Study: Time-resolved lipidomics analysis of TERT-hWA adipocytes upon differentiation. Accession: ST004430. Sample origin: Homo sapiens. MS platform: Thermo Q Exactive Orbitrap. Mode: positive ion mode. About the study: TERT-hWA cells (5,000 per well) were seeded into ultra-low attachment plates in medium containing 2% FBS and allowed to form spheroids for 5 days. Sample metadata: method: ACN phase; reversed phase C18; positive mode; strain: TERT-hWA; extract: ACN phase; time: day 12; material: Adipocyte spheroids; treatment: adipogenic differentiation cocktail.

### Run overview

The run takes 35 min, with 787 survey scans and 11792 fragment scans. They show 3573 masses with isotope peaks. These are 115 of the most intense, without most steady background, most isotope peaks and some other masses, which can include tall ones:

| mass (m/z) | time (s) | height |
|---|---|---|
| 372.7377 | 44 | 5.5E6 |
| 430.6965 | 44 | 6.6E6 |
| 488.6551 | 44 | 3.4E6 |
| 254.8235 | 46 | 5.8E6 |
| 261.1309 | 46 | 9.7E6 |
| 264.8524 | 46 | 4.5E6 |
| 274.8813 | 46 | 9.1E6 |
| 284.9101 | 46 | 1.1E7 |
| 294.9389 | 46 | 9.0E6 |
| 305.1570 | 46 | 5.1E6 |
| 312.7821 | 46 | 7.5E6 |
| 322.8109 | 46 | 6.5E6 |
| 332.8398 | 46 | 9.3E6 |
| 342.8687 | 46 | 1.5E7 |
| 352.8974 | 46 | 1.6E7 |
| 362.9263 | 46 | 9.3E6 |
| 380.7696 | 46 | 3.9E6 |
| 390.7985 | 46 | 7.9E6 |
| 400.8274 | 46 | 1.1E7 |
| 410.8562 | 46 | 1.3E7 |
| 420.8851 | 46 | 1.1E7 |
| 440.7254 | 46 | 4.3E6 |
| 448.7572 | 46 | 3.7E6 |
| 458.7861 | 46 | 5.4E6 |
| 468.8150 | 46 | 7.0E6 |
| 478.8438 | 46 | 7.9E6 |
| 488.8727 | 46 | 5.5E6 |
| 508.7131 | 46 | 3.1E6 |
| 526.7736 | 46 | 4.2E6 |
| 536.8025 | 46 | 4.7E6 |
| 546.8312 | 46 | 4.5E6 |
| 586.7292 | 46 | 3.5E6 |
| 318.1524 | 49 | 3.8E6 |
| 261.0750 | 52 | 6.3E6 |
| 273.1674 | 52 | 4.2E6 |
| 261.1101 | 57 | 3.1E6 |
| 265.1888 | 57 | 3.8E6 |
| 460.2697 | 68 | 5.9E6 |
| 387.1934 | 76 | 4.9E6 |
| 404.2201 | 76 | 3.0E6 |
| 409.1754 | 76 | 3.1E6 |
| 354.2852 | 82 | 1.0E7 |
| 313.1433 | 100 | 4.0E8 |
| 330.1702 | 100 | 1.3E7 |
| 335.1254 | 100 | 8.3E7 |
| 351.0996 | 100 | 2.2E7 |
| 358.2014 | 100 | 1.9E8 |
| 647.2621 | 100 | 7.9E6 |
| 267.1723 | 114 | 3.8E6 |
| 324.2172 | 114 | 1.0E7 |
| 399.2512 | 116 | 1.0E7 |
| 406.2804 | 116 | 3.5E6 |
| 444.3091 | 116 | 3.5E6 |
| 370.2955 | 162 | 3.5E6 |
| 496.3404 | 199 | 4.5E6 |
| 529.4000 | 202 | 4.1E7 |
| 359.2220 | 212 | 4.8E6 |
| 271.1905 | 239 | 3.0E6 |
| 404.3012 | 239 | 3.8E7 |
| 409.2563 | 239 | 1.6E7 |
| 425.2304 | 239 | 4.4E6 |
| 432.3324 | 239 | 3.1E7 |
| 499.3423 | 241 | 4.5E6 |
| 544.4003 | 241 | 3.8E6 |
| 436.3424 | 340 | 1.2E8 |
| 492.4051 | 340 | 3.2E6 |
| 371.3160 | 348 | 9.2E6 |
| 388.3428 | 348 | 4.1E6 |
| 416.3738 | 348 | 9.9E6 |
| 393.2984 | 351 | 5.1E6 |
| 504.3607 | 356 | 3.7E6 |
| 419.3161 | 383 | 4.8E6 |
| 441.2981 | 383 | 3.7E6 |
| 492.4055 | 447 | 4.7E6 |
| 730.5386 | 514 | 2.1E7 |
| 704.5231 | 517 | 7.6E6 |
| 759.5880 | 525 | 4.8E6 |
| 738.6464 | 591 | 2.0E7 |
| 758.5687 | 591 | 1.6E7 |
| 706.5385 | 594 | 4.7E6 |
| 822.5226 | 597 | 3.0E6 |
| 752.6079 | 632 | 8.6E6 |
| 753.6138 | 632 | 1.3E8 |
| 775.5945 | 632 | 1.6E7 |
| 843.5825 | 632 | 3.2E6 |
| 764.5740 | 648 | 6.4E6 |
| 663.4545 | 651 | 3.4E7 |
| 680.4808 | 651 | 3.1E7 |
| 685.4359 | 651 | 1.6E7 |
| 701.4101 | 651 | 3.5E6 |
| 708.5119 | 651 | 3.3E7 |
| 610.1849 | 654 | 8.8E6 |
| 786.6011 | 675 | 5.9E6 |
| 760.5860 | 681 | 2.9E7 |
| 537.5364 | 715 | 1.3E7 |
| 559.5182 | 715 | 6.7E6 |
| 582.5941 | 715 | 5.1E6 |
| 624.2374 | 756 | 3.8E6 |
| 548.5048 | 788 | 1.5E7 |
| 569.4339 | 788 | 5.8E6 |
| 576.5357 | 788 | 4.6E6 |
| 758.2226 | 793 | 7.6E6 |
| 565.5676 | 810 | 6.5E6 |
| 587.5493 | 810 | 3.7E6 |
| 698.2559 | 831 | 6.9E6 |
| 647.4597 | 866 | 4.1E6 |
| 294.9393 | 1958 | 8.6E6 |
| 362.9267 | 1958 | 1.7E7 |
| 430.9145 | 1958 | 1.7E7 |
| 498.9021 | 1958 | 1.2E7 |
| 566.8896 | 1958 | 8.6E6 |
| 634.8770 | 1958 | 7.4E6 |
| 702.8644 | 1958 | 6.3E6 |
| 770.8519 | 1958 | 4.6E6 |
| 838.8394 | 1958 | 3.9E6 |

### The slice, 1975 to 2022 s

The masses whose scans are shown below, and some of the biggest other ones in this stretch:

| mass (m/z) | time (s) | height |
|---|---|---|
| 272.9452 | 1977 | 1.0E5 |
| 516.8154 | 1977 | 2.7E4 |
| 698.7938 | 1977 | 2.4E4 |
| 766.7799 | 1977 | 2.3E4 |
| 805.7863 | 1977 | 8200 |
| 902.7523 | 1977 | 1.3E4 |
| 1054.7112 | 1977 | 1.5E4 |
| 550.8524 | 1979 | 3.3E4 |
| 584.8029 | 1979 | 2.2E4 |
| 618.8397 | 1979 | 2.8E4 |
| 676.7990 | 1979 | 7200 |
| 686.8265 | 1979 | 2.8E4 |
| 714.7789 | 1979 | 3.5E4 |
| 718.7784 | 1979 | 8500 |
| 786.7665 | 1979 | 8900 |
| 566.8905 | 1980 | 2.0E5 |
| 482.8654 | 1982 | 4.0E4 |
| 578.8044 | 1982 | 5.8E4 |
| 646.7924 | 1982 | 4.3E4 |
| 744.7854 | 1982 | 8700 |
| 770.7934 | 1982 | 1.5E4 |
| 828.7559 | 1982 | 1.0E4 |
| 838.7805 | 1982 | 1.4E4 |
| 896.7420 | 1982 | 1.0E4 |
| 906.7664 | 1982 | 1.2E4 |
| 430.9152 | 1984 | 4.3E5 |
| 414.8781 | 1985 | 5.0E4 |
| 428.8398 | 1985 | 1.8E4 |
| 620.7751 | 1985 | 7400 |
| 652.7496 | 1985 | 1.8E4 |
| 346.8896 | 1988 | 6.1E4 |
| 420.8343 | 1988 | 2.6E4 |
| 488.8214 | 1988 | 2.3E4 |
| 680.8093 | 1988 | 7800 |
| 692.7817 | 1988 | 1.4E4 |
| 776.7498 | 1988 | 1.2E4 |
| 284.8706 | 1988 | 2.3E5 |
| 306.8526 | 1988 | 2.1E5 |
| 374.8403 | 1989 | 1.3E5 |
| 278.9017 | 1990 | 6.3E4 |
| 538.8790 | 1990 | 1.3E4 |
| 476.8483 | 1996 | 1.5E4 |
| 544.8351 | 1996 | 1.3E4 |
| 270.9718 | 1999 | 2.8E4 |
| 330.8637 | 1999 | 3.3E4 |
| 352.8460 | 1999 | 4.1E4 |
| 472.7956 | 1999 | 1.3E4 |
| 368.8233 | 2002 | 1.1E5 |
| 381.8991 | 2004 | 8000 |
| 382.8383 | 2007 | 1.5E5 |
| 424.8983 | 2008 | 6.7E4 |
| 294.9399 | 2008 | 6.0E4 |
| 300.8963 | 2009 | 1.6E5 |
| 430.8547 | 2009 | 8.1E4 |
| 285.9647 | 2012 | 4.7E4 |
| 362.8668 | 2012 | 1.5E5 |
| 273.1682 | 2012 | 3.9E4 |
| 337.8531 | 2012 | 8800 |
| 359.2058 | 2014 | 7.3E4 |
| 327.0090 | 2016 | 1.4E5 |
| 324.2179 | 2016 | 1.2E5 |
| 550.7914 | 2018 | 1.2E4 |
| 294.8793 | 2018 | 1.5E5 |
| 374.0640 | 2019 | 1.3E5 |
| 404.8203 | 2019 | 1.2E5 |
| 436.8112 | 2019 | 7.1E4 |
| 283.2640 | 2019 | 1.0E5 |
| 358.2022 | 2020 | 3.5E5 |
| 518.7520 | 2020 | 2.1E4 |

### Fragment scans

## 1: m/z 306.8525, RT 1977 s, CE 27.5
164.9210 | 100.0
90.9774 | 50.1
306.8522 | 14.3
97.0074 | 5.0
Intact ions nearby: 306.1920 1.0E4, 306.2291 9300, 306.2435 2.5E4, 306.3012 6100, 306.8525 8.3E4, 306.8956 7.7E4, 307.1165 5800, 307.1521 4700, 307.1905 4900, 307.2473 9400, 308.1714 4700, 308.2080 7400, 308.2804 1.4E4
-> Likely inorganic or metal-containing ion. Estimated probability 0.80. The spectrum may be mixed.

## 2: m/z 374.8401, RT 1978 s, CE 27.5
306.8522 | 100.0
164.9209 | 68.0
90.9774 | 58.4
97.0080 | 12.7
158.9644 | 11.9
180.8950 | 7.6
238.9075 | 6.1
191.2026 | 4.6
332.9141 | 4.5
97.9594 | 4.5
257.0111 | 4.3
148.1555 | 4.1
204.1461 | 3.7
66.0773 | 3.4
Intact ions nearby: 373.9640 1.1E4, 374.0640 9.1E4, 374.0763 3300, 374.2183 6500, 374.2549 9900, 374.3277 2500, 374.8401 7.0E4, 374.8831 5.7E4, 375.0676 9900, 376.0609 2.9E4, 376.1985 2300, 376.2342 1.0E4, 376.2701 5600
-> Likely inorganic or metal-containing ion. Estimated probability 0.80. The spectrum may be mixed.

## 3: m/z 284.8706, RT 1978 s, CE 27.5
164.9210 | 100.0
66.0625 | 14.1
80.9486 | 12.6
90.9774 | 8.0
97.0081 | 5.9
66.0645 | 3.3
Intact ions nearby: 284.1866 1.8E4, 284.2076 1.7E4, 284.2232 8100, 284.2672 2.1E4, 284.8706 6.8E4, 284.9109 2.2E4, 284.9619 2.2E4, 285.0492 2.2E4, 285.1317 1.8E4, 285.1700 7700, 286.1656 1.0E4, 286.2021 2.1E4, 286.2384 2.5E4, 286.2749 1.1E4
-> Likely inorganic or metal-containing ion. Estimated probability 0.65. The spectrum may be mixed.

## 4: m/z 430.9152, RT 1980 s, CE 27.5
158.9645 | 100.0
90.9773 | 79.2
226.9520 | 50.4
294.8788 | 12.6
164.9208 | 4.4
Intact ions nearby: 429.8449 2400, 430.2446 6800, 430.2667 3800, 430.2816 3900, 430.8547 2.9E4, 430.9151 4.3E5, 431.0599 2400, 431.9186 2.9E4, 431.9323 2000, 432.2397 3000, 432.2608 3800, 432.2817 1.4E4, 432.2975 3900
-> Likely salt cluster ion. Estimated probability 0.84.

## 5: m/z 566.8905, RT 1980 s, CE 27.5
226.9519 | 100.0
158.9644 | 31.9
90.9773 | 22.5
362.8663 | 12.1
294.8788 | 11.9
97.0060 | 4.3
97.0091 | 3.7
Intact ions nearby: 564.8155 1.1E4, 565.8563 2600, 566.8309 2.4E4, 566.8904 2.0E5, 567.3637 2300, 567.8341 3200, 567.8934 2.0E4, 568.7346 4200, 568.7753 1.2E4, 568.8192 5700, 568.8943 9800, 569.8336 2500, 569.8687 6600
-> Likely salt cluster ion. Estimated probability 0.80.

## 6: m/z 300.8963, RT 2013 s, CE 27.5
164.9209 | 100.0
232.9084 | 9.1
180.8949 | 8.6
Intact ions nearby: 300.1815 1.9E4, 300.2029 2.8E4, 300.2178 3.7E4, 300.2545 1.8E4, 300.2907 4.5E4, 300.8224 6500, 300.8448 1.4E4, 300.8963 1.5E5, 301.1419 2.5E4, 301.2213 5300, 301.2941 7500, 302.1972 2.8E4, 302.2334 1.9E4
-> Likely inorganic or metal-containing ion. Estimated probability 0.80.

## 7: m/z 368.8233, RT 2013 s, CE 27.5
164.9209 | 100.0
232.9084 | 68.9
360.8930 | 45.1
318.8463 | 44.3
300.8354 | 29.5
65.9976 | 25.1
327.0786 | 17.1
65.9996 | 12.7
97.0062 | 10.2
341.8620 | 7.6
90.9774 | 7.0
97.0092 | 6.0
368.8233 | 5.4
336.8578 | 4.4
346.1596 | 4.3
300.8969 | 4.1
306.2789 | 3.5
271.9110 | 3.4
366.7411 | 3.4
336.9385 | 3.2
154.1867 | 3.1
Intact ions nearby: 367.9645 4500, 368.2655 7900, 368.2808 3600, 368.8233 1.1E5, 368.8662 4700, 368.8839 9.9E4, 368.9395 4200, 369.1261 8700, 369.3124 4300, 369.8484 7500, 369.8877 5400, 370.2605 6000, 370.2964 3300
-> Likely inorganic or metal-containing ion. Estimated probability 0.80. The spectrum may be mixed.

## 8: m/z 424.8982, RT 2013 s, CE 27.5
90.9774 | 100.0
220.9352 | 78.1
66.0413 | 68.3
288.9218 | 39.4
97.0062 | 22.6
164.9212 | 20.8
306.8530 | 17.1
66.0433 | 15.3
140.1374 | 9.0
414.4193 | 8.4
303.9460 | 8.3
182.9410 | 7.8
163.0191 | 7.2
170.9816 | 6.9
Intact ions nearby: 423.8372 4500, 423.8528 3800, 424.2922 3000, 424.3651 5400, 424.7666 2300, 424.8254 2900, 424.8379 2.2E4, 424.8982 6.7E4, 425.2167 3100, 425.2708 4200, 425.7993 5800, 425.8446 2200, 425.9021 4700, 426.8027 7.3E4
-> Likely inorganic or metal-containing ion. Estimated probability 0.80.

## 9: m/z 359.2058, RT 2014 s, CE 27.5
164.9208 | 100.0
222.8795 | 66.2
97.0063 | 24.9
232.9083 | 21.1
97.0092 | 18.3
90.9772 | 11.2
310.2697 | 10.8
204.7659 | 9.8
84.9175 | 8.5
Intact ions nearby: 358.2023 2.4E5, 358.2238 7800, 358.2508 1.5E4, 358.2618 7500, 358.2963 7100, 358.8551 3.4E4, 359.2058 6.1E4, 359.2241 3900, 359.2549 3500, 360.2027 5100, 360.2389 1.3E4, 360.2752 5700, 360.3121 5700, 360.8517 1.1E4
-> Tentative composition C21H28NO4+. What was isolated is the M+1 isotope of that ion.

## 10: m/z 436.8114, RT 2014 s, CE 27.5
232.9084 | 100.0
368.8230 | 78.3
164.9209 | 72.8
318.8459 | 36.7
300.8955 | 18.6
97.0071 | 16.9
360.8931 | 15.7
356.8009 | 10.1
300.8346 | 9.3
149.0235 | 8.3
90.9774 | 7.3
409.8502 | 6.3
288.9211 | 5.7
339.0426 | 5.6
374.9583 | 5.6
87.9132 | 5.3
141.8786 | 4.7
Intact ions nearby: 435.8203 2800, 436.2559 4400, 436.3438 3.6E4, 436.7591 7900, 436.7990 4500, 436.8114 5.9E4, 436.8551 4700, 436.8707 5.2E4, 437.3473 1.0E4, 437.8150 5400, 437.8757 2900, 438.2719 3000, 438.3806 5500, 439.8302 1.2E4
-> Likely inorganic or metal-containing ion. Estimated probability 0.80. The spectrum may be mixed.

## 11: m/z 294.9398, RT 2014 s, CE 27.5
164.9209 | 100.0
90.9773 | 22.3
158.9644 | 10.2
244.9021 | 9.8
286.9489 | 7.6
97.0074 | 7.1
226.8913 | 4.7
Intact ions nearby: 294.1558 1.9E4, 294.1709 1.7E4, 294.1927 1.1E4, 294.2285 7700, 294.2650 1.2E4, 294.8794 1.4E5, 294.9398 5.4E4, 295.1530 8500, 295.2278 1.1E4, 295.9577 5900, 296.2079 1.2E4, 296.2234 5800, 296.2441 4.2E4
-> Likely salt cluster ion. This scan alone may not settle the call. Estimated probability 0.78. The spectrum may be mixed.

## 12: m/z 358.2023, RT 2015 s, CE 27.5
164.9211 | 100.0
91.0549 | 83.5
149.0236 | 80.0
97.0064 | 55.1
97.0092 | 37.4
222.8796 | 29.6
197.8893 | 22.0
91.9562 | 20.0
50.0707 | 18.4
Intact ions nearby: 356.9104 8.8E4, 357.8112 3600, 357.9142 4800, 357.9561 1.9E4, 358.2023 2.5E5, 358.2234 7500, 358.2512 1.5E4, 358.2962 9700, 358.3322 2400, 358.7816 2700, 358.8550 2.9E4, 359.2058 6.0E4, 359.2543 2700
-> Tentative composition C21H28NO4+. Some main peaks are unassigned, so the spectrum may be mixed.

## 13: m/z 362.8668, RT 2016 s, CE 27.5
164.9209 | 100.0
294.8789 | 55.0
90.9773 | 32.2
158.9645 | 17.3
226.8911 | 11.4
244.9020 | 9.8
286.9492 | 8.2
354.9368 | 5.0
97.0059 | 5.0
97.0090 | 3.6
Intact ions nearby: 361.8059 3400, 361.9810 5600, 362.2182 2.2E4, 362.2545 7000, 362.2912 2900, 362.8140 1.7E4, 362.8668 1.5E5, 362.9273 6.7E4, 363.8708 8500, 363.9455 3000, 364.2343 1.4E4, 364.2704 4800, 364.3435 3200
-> Likely inorganic or metal-containing ion. Estimated probability 0.80.

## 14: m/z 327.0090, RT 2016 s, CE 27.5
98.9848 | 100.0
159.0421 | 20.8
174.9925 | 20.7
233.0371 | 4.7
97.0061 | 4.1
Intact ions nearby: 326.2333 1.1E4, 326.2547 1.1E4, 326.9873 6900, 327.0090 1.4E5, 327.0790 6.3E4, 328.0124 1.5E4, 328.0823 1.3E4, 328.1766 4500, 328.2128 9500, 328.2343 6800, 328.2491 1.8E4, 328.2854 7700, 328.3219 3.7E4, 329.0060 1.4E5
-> Tentative composition C9H19Cl3O4P+.

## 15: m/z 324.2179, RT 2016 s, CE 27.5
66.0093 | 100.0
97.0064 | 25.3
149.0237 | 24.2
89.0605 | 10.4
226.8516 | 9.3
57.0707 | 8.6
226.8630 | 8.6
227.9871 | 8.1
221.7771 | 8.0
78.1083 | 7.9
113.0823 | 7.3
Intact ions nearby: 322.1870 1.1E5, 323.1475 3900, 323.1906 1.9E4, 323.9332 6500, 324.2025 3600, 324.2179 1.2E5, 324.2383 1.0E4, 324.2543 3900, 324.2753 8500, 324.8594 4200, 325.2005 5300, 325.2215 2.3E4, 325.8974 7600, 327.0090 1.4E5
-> Likely formula C18H26O4 ([M+NH4]+, ion C18H30NO4+). This scan alone may not settle the call. Estimated probability 0.75.
Assigned peaks: 57.0707 C4H9+; 66.0093 C4H2O+•; 149.0237 C8H5O3+

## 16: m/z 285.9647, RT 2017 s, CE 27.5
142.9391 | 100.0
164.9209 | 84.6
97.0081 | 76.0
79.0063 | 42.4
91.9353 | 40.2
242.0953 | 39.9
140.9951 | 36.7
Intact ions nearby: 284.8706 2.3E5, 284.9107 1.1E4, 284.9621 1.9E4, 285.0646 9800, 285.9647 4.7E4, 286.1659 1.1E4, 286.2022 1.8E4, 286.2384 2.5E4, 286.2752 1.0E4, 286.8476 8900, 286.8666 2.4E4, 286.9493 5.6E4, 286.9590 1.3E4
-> Likely inorganic or metal-containing ion. This scan alone may not settle the call. Estimated probability 0.78. The spectrum may be mixed.

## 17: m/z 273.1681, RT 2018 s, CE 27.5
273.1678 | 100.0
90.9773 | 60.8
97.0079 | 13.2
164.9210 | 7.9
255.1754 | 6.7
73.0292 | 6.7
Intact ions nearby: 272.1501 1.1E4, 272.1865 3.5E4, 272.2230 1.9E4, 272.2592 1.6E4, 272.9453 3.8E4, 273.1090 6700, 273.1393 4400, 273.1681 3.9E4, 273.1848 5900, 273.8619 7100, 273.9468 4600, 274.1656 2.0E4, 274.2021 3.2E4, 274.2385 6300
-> The ion is C12H26NaO5+. Another ion of the same compound would help confirm this. The spectrum may be mixed.

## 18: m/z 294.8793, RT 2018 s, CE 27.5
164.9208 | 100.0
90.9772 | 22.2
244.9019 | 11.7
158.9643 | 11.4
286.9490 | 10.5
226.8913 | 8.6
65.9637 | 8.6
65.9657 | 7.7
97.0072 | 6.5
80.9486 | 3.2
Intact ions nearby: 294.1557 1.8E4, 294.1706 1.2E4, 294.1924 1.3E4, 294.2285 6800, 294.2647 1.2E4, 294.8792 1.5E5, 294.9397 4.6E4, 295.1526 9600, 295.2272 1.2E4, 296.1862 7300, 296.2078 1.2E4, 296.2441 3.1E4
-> Likely inorganic or metal-containing ion. Estimated probability 0.80.

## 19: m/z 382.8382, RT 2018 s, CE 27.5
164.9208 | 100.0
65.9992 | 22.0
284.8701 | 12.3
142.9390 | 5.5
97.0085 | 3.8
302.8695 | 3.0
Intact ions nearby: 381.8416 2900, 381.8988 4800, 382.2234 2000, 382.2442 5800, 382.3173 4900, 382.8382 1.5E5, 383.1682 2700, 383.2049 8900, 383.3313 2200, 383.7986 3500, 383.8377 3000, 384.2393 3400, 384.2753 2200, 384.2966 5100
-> Likely inorganic or metal-containing ion. Estimated probability 0.80.

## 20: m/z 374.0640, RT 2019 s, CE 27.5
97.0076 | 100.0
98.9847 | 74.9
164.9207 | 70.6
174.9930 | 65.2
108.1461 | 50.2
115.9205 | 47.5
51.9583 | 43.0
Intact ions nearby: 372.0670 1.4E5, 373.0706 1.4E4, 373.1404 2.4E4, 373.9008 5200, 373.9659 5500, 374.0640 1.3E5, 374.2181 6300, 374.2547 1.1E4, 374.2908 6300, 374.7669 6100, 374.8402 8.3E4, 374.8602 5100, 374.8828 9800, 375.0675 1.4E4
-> Likely inorganic or metal-containing ion. This scan alone may not settle the call. Estimated probability 0.78.

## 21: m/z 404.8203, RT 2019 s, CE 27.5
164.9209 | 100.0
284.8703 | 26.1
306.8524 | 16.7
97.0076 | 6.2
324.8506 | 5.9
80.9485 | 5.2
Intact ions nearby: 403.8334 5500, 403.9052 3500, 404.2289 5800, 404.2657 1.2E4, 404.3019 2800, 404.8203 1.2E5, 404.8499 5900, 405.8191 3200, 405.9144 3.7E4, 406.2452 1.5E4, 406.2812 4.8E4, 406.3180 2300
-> Likely inorganic or metal-containing ion. Estimated probability 0.80.

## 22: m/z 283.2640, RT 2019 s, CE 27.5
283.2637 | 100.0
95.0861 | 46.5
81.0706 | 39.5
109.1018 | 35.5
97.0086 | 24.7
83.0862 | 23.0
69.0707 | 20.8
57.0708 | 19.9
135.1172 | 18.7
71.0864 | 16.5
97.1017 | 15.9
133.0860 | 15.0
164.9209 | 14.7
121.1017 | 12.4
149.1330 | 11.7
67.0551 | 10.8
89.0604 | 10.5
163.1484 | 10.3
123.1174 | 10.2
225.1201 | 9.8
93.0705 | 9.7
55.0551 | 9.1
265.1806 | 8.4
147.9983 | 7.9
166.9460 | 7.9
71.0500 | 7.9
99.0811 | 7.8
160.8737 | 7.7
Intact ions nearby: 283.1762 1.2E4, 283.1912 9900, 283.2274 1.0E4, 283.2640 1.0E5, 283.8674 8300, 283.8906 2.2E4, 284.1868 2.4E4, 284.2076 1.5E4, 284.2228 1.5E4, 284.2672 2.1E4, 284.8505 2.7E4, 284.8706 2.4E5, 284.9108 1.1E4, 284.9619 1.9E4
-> Likely formula C18H34O2 ([M+H]+, ion C18H35O2+). Estimated probability 0.90.
Assigned peaks: 55.0551 C4H7+; 57.0708 C4H9+; 67.0551 C5H7+; 69.0707 C5H9+; 71.0500 C4H7O+; 71.0864 C5H11+; 81.0706 C6H9+; 83.0862 C6H11+; 93.0705 C7H9+; 95.0861 C7H11+; 97.1017 C7H13+; 99.0811 C6H11O+; 109.1018 C8H13+; 121.1017 C9H13+; 123.1174 C9H15+; 135.1172 C10H15+; 149.1330 C11H17+; 283.2637 C18H35O2+ (precursor)

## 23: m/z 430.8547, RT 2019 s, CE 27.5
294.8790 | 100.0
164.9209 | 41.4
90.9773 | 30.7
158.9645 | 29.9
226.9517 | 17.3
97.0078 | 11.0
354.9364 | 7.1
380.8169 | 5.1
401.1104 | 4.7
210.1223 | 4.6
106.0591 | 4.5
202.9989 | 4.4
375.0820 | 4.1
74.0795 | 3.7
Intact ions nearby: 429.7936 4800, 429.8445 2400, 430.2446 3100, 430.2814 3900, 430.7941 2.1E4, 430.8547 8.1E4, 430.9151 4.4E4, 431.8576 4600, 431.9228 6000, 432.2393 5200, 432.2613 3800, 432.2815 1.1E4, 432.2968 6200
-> Likely inorganic or metal-containing ion. Estimated probability 0.80.

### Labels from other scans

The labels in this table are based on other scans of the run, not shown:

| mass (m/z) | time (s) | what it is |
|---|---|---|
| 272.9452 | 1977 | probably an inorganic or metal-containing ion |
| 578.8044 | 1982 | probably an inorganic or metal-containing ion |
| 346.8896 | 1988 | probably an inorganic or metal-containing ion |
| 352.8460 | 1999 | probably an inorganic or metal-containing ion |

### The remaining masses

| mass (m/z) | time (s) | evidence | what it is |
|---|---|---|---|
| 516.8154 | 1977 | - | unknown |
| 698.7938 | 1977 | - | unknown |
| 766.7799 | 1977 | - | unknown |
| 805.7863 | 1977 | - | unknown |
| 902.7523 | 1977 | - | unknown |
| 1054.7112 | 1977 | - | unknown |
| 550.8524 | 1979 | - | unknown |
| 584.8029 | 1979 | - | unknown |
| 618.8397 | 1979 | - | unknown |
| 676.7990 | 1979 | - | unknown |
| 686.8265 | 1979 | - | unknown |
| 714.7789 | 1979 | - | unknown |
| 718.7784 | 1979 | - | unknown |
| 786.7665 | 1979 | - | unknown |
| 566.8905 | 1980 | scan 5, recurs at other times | probably a salt cluster ion (perhaps background, or a peak's tail) |
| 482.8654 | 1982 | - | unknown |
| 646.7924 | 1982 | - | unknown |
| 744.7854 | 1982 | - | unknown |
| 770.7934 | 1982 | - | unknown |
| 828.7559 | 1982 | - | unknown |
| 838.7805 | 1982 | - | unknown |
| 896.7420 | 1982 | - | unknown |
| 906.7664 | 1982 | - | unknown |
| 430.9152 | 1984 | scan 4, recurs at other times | probably a salt cluster ion (perhaps background, or a peak's tail) |
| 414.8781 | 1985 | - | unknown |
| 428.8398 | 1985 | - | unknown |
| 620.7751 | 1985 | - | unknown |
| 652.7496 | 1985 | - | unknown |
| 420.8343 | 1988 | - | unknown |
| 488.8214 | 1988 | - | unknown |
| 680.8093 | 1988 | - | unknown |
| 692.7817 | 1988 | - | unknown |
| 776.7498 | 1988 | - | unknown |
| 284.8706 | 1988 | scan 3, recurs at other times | probably an inorganic or metal-containing ion (perhaps background, or a peak's tail) |
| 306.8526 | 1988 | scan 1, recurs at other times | probably an inorganic or metal-containing ion (perhaps background, or a peak's tail) |
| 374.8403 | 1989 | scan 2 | probably an inorganic or metal-containing ion |
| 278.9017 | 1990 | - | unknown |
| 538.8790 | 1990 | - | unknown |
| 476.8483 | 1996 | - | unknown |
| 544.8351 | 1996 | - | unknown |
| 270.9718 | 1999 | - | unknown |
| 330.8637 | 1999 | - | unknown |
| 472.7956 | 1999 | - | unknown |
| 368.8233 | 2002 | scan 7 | probably an inorganic or metal-containing ion |
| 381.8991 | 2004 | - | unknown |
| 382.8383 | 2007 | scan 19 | probably an inorganic or metal-containing ion |
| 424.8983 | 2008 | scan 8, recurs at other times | probably an inorganic or metal-containing ion (perhaps background, or a peak's tail) |
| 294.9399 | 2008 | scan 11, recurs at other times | probably a salt cluster ion (perhaps background, or a peak's tail) |
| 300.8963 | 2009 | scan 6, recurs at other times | probably an inorganic or metal-containing ion (perhaps background, or a peak's tail) |
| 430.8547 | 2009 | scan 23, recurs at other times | probably an inorganic or metal-containing ion (perhaps background, or a peak's tail) |
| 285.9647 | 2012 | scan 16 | probably an inorganic or metal-containing ion |
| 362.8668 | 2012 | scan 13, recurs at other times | probably an inorganic or metal-containing ion (perhaps background, or a peak's tail) |
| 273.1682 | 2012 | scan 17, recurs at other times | probably C12H26NaO5+ (the spectrum may be mixed) (perhaps background, or a peak's tail) |
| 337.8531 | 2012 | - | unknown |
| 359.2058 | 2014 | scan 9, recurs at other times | perhaps an isotope peak of C21H28NO4+ (perhaps background, or a peak's tail) |
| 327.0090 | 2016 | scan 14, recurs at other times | tentatively C9H19Cl3O4P+ (perhaps background, or a peak's tail) |
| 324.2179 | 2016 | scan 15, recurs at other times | probably C18H26O4 [M+NH4]+ (perhaps background, or a peak's tail) |
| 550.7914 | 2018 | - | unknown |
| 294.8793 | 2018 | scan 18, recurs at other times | probably an inorganic or metal-containing ion (perhaps background, or a peak's tail) |
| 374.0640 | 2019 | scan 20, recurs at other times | probably an inorganic or metal-containing ion (perhaps background, or a peak's tail) |
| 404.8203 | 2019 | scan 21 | probably an inorganic or metal-containing ion |
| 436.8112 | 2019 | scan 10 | probably an inorganic or metal-containing ion |
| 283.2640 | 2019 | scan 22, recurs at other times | probably C18H34O2 [M+H]+ (perhaps background, or a peak's tail) |
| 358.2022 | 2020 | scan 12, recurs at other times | tentatively C21H28NO4+ (the spectrum may be mixed) (perhaps background, or a peak's tail) |
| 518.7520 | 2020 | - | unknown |